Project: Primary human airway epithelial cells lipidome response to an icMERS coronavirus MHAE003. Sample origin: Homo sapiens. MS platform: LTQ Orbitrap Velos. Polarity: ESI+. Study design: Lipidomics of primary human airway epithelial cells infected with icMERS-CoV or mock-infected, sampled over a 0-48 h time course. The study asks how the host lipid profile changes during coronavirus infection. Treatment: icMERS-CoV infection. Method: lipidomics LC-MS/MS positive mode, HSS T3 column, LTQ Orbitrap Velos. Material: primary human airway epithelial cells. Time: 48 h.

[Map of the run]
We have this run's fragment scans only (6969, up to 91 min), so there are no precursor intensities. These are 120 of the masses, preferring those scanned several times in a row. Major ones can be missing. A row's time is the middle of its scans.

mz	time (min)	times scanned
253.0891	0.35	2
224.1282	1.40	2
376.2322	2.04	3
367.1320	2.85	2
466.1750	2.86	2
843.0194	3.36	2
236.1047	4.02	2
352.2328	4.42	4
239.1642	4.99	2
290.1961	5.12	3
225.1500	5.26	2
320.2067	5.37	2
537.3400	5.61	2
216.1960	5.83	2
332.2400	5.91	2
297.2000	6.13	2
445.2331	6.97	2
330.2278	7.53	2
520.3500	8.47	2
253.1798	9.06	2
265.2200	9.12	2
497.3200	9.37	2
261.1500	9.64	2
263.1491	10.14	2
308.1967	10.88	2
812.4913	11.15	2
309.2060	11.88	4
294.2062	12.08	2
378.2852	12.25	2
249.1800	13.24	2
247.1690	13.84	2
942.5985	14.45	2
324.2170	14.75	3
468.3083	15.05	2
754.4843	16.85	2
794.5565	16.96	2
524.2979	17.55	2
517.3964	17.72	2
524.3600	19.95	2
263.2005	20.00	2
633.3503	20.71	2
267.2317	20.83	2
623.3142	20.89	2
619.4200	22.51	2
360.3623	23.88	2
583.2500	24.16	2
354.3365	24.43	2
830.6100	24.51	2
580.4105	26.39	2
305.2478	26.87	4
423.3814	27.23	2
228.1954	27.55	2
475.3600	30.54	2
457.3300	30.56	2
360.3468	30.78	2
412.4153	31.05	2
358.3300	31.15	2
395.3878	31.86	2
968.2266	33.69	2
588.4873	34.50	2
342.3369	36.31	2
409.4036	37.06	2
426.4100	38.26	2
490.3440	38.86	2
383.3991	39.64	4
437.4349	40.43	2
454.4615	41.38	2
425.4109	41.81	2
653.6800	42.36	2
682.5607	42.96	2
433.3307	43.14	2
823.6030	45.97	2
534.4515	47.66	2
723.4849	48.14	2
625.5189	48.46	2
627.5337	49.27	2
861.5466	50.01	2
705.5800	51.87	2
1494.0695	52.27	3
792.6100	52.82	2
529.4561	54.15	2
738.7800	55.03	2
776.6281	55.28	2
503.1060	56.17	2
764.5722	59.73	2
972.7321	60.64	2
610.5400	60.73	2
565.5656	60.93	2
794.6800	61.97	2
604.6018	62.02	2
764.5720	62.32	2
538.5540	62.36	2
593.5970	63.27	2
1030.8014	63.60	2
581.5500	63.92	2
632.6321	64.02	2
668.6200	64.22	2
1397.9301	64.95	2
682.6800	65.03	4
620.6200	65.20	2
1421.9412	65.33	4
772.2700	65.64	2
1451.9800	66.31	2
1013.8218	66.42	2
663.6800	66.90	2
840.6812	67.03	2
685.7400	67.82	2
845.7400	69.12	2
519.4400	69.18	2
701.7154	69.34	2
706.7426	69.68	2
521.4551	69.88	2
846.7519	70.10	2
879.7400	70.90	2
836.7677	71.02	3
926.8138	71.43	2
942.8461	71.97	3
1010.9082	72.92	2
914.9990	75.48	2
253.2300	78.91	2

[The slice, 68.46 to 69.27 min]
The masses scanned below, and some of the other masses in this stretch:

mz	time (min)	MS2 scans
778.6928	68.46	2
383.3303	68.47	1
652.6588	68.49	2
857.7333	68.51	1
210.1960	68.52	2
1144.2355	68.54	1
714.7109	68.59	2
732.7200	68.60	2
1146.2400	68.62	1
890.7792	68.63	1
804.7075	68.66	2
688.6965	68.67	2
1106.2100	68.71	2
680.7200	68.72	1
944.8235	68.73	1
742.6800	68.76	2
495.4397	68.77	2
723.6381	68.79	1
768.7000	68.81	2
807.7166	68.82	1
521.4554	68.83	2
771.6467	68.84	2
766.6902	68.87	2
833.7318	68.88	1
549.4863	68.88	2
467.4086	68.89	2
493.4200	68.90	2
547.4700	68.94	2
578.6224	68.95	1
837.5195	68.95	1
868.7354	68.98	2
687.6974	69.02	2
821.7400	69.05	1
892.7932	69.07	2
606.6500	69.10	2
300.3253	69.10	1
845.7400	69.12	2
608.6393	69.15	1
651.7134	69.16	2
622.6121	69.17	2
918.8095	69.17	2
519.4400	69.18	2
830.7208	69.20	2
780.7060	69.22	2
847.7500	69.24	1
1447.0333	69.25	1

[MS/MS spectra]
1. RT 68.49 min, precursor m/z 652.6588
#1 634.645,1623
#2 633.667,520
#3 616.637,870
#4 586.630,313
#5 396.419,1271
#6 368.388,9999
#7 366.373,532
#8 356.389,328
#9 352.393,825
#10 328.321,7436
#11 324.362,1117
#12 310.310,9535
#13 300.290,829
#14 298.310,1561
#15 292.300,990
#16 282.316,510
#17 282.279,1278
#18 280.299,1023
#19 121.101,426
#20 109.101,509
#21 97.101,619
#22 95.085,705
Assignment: Likely the lipid Cer 42:0;O2 (C42H85NO3, [M+H]+).
Assigned peaks: m/z 95.085 C7H11+; m/z 97.101 C7H13+; m/z 109.101 C8H13+; m/z 121.101 C9H13+; m/z 280.299 C19H38N+; m/z 282.279 C18H36NO+; m/z 282.316 C19H40N+; m/z 292.300 C20H38N+; m/z 298.310 C19H40NO+; m/z 300.290 C18H38NO2+; m/z 310.310 C20H40NO+; m/z 324.362 C22H46N+; m/z 328.321 C20H42NO2+; m/z 352.393 C24H50N+; m/z 366.373 C24H48NO+; m/z 368.388 C24H50NO+; m/z 396.419 C26H54NO+; m/z 616.637 C42H82NO+ (loss of 2 H2O)

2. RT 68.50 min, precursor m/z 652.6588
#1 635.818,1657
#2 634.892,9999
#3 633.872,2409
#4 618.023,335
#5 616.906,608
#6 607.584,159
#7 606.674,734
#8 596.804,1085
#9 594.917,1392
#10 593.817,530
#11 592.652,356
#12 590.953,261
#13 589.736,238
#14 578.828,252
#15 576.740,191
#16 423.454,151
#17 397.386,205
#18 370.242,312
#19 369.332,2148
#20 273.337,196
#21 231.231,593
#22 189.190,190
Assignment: Composition C42H86NO3+; not identified further. This scan alone may not settle the call.

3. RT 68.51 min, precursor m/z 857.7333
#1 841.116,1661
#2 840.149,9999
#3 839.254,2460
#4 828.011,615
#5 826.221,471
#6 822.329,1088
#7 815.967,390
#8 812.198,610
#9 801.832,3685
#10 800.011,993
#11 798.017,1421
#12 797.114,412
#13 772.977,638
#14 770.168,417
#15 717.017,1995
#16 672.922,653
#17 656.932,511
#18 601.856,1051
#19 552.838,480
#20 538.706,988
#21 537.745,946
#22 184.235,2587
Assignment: Tentative composition C53H97N2O6+. This ion alone may not settle the call.

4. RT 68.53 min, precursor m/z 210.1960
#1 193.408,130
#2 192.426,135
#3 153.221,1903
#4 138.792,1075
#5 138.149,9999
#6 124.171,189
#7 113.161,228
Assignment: Composition C12H24N3+; not identified further. This scan alone may not settle the call. Much of the strong signal is not assigned to this ion.

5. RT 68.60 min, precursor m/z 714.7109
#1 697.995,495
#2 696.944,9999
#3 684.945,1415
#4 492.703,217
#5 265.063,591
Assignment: Composition C48H92NO2+; not identified further. This scan alone may not settle the call. Much of the strong signal is not assigned to this ion.

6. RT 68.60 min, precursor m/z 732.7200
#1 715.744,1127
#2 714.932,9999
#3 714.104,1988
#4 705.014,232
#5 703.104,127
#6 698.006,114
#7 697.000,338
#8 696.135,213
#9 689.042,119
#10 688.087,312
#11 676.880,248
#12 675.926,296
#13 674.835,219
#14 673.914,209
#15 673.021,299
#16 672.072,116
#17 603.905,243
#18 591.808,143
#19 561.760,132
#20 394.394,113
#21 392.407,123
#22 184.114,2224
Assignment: Tentative composition C48H94NO3+. This ion alone may not settle the call.

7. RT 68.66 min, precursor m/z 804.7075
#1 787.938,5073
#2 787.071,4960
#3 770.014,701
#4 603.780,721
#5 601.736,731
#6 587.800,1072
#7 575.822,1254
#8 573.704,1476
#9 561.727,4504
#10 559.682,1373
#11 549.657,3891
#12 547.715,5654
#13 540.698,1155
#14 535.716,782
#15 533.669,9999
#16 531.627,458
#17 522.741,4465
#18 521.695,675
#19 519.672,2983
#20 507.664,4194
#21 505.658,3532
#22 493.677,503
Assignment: Composition C50H94NO6+; not identified further. This scan alone may not settle the call.

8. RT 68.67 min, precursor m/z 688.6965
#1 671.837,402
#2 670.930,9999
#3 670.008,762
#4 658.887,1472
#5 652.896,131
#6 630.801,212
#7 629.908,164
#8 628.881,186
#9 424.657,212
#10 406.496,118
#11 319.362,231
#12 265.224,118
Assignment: Composition C46H90NO2+; not identified further. This scan alone may not settle the call. Much of the strong signal is not assigned to this ion.

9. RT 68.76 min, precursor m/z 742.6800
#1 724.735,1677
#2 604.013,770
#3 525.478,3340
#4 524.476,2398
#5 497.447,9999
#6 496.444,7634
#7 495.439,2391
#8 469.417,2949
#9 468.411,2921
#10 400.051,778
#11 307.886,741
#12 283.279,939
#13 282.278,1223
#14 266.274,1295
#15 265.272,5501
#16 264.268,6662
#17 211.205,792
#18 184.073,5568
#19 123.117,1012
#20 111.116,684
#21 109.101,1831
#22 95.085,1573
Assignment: By mass alone: 123.117 C9H15+, 109.101 C8H13+, 95.085 C7H11+. Formula: undetermined. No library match.

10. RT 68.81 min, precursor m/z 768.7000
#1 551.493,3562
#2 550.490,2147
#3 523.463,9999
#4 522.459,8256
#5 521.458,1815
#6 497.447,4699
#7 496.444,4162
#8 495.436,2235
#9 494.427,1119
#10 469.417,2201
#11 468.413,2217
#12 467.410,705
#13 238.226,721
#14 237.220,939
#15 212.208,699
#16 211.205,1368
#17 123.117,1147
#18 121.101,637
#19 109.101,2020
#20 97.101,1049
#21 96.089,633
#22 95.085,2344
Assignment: Tentative composition C47H92NO6+. What was isolated is the M+2 isotope of that ion.

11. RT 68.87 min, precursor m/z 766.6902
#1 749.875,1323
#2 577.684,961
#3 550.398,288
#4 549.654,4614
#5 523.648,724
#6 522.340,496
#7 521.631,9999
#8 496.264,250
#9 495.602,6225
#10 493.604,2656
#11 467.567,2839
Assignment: Composition C47H92NO6+; not identified further. This scan alone may not settle the call.

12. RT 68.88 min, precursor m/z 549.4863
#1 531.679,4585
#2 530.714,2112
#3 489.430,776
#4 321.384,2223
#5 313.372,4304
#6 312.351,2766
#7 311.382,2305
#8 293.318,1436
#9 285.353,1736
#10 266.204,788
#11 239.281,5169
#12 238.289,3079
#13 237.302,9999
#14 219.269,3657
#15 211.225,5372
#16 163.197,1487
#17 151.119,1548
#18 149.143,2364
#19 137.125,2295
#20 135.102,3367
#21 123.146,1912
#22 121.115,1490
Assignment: Composition C35H65O4+; not identified further. This scan alone may not settle the call.

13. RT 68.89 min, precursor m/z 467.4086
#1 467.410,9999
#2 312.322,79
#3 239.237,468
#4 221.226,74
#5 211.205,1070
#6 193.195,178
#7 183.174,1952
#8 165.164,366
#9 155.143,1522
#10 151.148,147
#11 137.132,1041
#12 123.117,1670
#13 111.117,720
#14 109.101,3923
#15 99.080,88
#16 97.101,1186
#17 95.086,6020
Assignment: Tentative composition C29H55O4+.
Assigned peaks: m/z 95.086 C7H11+; m/z 97.101 C7H13+; m/z 109.101 C8H13+; m/z 111.117 C8H15+; m/z 123.117 C9H15+; m/z 137.132 C10H17+; m/z 155.143 C10H19O+; m/z 165.164 C12H21+; m/z 183.174 C12H23O+; m/z 211.205 C14H27O+; m/z 239.237 C16H31O+; m/z 467.410 precursor

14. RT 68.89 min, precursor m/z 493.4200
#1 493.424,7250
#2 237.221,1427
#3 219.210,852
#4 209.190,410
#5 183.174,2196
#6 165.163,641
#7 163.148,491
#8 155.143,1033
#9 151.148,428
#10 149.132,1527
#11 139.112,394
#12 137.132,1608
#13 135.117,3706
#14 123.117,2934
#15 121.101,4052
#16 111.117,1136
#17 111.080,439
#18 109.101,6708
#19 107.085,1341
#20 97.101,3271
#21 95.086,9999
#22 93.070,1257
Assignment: By mass alone: 165.163 C12H21+, 149.132 C11H17+, 137.132 C10H17+, 135.117 C10H15+, 123.117 C9H15+, 121.101 C9H13+, 111.117 C8H15+, 109.101 C8H13+, 107.085 C8H11+, 97.101 C7H13+, 95.086 C7H11+, 93.070 C7H9+. Candidate ion formulas, none certain: C26H57N2O6+, score 0.09. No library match.

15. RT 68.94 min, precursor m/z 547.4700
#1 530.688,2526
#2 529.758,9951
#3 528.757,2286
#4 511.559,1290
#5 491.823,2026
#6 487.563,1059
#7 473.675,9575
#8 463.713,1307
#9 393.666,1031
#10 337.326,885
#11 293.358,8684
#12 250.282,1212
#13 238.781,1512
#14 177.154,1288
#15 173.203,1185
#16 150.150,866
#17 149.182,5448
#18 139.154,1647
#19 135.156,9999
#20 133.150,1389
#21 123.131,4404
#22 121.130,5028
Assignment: Composition C35H63O4+; not identified further. This scan alone may not settle the call.

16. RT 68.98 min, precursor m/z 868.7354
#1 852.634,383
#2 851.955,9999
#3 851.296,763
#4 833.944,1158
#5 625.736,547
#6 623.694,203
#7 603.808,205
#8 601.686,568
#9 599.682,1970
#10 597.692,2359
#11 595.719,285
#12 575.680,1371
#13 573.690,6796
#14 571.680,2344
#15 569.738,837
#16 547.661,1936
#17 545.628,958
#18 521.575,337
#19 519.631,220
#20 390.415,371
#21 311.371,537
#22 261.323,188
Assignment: Tentative composition C55H98NO6+.

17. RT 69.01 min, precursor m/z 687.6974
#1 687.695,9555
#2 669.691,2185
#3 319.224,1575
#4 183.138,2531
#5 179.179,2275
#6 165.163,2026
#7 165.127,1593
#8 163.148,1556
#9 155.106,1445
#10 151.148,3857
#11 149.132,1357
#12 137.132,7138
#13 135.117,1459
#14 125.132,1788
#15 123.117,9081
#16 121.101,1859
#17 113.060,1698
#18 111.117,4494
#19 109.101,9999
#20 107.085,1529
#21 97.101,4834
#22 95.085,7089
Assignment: Candidate ion formulas, none certain: C47H91O2+, score 0.51. If C47H91O2+: assigned ions: 669.691 C47H89O+, 183.138 C11H19O2+, 179.179 C13H23+, 165.163 C12H21+, 165.127 C11H17O+, 163.148 C12H19+, 155.106 C9H15O2+, 151.148 C11H19+, 149.132 C11H17+, 137.132 C10H17+, 135.117 C10H15+, 125.132 C9H17+, 123.117 C9H15+, 121.101 C9H13+, 113.060 C6H9O2+, 111.117 C8H15+, 109.101 C8H13+, 107.085 C8H11+, 97.101 C7H13+, 95.085 C7H11+. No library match.

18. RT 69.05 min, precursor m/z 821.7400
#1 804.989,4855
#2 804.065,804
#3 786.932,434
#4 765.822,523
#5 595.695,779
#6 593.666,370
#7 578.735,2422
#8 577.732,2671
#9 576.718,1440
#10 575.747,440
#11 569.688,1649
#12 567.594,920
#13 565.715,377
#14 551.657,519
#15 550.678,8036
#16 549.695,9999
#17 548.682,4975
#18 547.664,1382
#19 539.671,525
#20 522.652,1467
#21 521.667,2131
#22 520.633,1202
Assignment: Tentative composition C51H98NO6+. What was isolated is the M+1 isotope of that ion.

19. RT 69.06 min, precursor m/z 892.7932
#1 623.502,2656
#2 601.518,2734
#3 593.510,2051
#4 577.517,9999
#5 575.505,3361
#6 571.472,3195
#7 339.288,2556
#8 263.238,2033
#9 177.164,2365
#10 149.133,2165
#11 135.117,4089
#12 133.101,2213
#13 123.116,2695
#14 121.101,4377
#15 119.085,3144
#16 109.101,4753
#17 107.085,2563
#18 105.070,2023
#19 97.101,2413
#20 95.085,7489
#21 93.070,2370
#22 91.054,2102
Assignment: Likely formula C55H102O7 ([M+NH4]+, ion C55H106NO7+).
Chance of each structure for C55H102O7 [M+NH4]+: CCCCCC=CCC=CCCCCCCCC(=O)OCC(O)COC(=O)CCCC(CCCCCCCCCCCCC)OC(=O)CCCCCCCCCCCCCCC, p=10%; CCCCCC=CCC=CCCCCCCCC(=O)OCC(CO)OC(=O)CCCCCC(CCCCCCCCCCC)OC(=O)CCCCCCCCCCCCCCC, p=5%; CCCCCC=CCC=CCCCCCCCC(=O)OCC(CO)OC(=O)CCCC(CCCCCCCCCCCCC)OC(=O)CCCCCCCCCCCCCCC, p=4%; CCCCCC=CCC=CCCCCCCCC(=O)OCC(CO)OC(=O)CCCCCCCC(CCCCCCCCC)OC(=O)CCCCCCCCCCCCCCC, p=4%; none of these, p=77%
Assigned peaks: m/z 91.054 C7H7+; m/z 93.070 C7H9+; m/z 95.085 C7H11+; m/z 97.101 C7H13+; m/z 105.070 C8H9+; m/z 107.085 C8H11+; m/z 109.101 C8H13+; m/z 119.085 C9H11+; m/z 121.101 C9H13+; m/z 123.116 C9H15+; m/z 133.101 C10H13+; m/z 135.117 C10H15+; m/z 149.133 C11H17+; m/z 177.164 C13H21+; m/z 263.238 C18H31O+; m/z 339.288 C21H39O3+; m/z 575.505 C37H67O4+; m/z 577.517 C37H69O4+

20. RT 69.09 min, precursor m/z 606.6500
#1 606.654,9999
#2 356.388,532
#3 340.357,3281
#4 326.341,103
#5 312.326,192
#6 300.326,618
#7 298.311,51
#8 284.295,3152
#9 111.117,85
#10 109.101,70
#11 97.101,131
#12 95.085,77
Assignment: Tentative composition C41H84NO+.
Chance of each structure for C41H83NO [M+H]+: CCCCCCCCCCCCCCCCCCCCCC(=O)NCCCCCCCCCCCCCCCCCCC (in silico), p=7%; CCCCCCCCCCCCCCCCCCCCCCCNC(=O)CCCCCCCCCCCCCCCCC (in silico), p=5%; none of these, p=88%
Assigned peaks: m/z 97.101 C7H13+; m/z 284.295 C18H38NO+; m/z 300.326 C19H42NO+; m/z 312.326 C20H42NO+; m/z 340.357 C22H46NO+; m/z 356.388 C23H50NO+; m/z 606.654 precursor

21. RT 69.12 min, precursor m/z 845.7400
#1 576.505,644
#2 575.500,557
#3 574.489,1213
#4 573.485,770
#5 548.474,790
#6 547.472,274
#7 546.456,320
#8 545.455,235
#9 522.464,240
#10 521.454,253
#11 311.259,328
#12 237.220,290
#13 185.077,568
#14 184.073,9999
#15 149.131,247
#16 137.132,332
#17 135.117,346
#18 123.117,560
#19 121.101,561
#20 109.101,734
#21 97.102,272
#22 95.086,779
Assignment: By mass alone: 123.117 C9H15+, 121.101 C9H13+, 109.101 C8H13+, 95.086 C7H11+. Formula: undetermined. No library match.

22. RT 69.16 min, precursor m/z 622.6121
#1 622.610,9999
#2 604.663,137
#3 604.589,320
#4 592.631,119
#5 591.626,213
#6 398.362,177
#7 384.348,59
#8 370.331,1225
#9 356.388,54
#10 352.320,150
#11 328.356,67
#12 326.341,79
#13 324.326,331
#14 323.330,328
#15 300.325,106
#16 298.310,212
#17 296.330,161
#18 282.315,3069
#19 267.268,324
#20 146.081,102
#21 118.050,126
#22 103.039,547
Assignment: Tentative composition C40H80NO3+. This scan alone may not settle the call.
Assigned peaks: m/z 103.039 C4H7O3+; m/z 118.050 C4H8NO3+; m/z 267.268 C18H35O+; m/z 282.315 C19H40N+; m/z 296.330 C20H42N+; m/z 298.310 C19H40NO+; m/z 323.330 C22H43O+; m/z 324.326 C21H42NO+; m/z 352.320 C22H42NO2+; m/z 370.331 C22H44NO3+; m/z 398.362 C24H48NO3+; m/z 622.610 precursor

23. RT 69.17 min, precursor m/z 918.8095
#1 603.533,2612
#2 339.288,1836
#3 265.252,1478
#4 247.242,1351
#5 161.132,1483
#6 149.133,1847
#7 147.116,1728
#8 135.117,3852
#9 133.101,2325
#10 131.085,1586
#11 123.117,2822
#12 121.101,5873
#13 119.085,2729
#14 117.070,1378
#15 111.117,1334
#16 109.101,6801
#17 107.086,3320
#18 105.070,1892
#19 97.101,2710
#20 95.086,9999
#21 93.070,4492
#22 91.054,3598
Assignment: Tentative composition C57H108NO7+.
Assigned peaks: m/z 91.054 C7H7+; m/z 93.070 C7H9+; m/z 95.086 C7H11+; m/z 97.101 C7H13+; m/z 105.070 C8H9+; m/z 107.086 C8H11+; m/z 109.101 C8H13+; m/z 111.117 C8H15+; m/z 117.070 C9H9+; m/z 119.085 C9H11+; m/z 121.101 C9H13+; m/z 123.117 C9H15+; m/z 131.085 C10H11+; m/z 133.101 C10H13+; m/z 135.117 C10H15+; m/z 147.116 C11H15+; m/z 149.133 C11H17+; m/z 161.132 C12H17+; m/z 247.242 C18H31+; m/z 265.252 C18H33O+; m/z 339.288 C21H39O3+; m/z 603.533 C39H71O4+

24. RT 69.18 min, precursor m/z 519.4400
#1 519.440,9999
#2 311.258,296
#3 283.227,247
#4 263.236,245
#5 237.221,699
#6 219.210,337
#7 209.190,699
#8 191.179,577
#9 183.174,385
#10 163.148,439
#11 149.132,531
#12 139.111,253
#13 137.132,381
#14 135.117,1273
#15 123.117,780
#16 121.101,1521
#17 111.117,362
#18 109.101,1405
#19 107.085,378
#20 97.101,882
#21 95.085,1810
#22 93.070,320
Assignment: Likely formula C33H60O5 ([M+H-H2O]+, ion C33H59O4+).
Assigned peaks: m/z 93.070 C7H9+; m/z 95.085 C7H11+; m/z 97.101 C7H13+; m/z 107.085 C8H11+; m/z 109.101 C8H13+; m/z 111.117 C8H15+; m/z 121.101 C9H13+; m/z 123.117 C9H15+; m/z 135.117 C10H15+; m/z 137.132 C10H17+; m/z 139.111 C9H15O+; m/z 149.132 C11H17+; m/z 163.148 C12H19+; m/z 183.174 C12H23O+; m/z 191.179 C14H23+; m/z 209.190 C14H25O+; m/z 219.210 C16H27+; m/z 237.221 C16H29O+; m/z 263.236 C18H31O+; m/z 283.227 C17H31O3+; m/z 311.258 C19H35O3+; m/z 519.440 precursor

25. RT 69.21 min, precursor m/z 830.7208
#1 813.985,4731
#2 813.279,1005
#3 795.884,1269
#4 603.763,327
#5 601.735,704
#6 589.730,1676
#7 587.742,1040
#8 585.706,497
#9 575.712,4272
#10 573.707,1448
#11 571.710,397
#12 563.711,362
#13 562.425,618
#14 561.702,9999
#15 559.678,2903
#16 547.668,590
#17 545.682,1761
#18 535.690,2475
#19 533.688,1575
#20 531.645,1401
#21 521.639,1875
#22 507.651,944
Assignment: Composition C52H96NO6+; not identified further. This scan alone may not settle the call.

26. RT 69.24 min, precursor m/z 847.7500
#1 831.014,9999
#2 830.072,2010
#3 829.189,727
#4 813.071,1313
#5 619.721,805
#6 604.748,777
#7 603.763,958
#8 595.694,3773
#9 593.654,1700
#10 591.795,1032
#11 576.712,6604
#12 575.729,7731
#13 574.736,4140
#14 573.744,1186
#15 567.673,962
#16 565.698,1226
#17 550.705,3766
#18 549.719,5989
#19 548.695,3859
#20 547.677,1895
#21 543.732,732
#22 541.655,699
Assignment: Tentative composition C52H99N2O6+. This ion alone may not settle the call.

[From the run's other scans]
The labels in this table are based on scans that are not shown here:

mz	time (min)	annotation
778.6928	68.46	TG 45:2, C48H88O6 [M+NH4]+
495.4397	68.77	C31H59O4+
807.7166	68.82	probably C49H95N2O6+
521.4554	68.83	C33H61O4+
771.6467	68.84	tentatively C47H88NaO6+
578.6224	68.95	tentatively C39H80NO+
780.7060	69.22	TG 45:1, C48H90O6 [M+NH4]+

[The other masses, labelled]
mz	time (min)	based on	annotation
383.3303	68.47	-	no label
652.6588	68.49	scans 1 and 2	likely Cer 42:0;O2, C42H85NO3 [M+H]+
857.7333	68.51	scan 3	tentatively C53H97N2O6+
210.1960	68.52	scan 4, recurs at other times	probably C12H24N3+ (the spectrum may be mixed) (perhaps background, or a peak's tail)
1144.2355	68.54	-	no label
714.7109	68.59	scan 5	probably C48H92NO2+ (the spectrum may be mixed)
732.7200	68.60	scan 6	tentatively C48H94NO3+
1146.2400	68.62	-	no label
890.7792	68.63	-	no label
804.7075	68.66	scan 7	probably C50H94NO6+
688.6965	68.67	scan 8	probably C46H90NO2+ (the spectrum may be mixed)
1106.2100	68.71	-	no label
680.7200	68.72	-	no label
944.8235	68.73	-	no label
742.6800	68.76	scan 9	no label
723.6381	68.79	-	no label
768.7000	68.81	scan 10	perhaps an isotope peak of C47H92NO6+
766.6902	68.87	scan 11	probably C47H92NO6+
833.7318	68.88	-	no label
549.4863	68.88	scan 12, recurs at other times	probably C35H65O4+ (perhaps background, or a peak's tail)
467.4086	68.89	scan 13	tentatively C29H55O4+
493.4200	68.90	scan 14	no label
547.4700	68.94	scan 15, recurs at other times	probably C35H63O4+ (perhaps background, or a peak's tail)
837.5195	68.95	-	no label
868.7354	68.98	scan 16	tentatively C55H98NO6+
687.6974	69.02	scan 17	no label
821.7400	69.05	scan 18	perhaps an isotope peak of C51H98NO6+
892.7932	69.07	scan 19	probably C55H102O7 [M+NH4]+
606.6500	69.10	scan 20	tentatively C41H84NO+
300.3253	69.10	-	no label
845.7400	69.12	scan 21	no label
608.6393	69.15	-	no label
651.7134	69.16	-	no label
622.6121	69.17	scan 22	tentatively C40H80NO3+
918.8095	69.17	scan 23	tentatively C57H108NO7+
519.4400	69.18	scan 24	probably C33H60O5 [M+H-H2O]+
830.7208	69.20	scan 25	probably C52H96NO6+
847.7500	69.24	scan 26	tentatively C52H99N2O6+
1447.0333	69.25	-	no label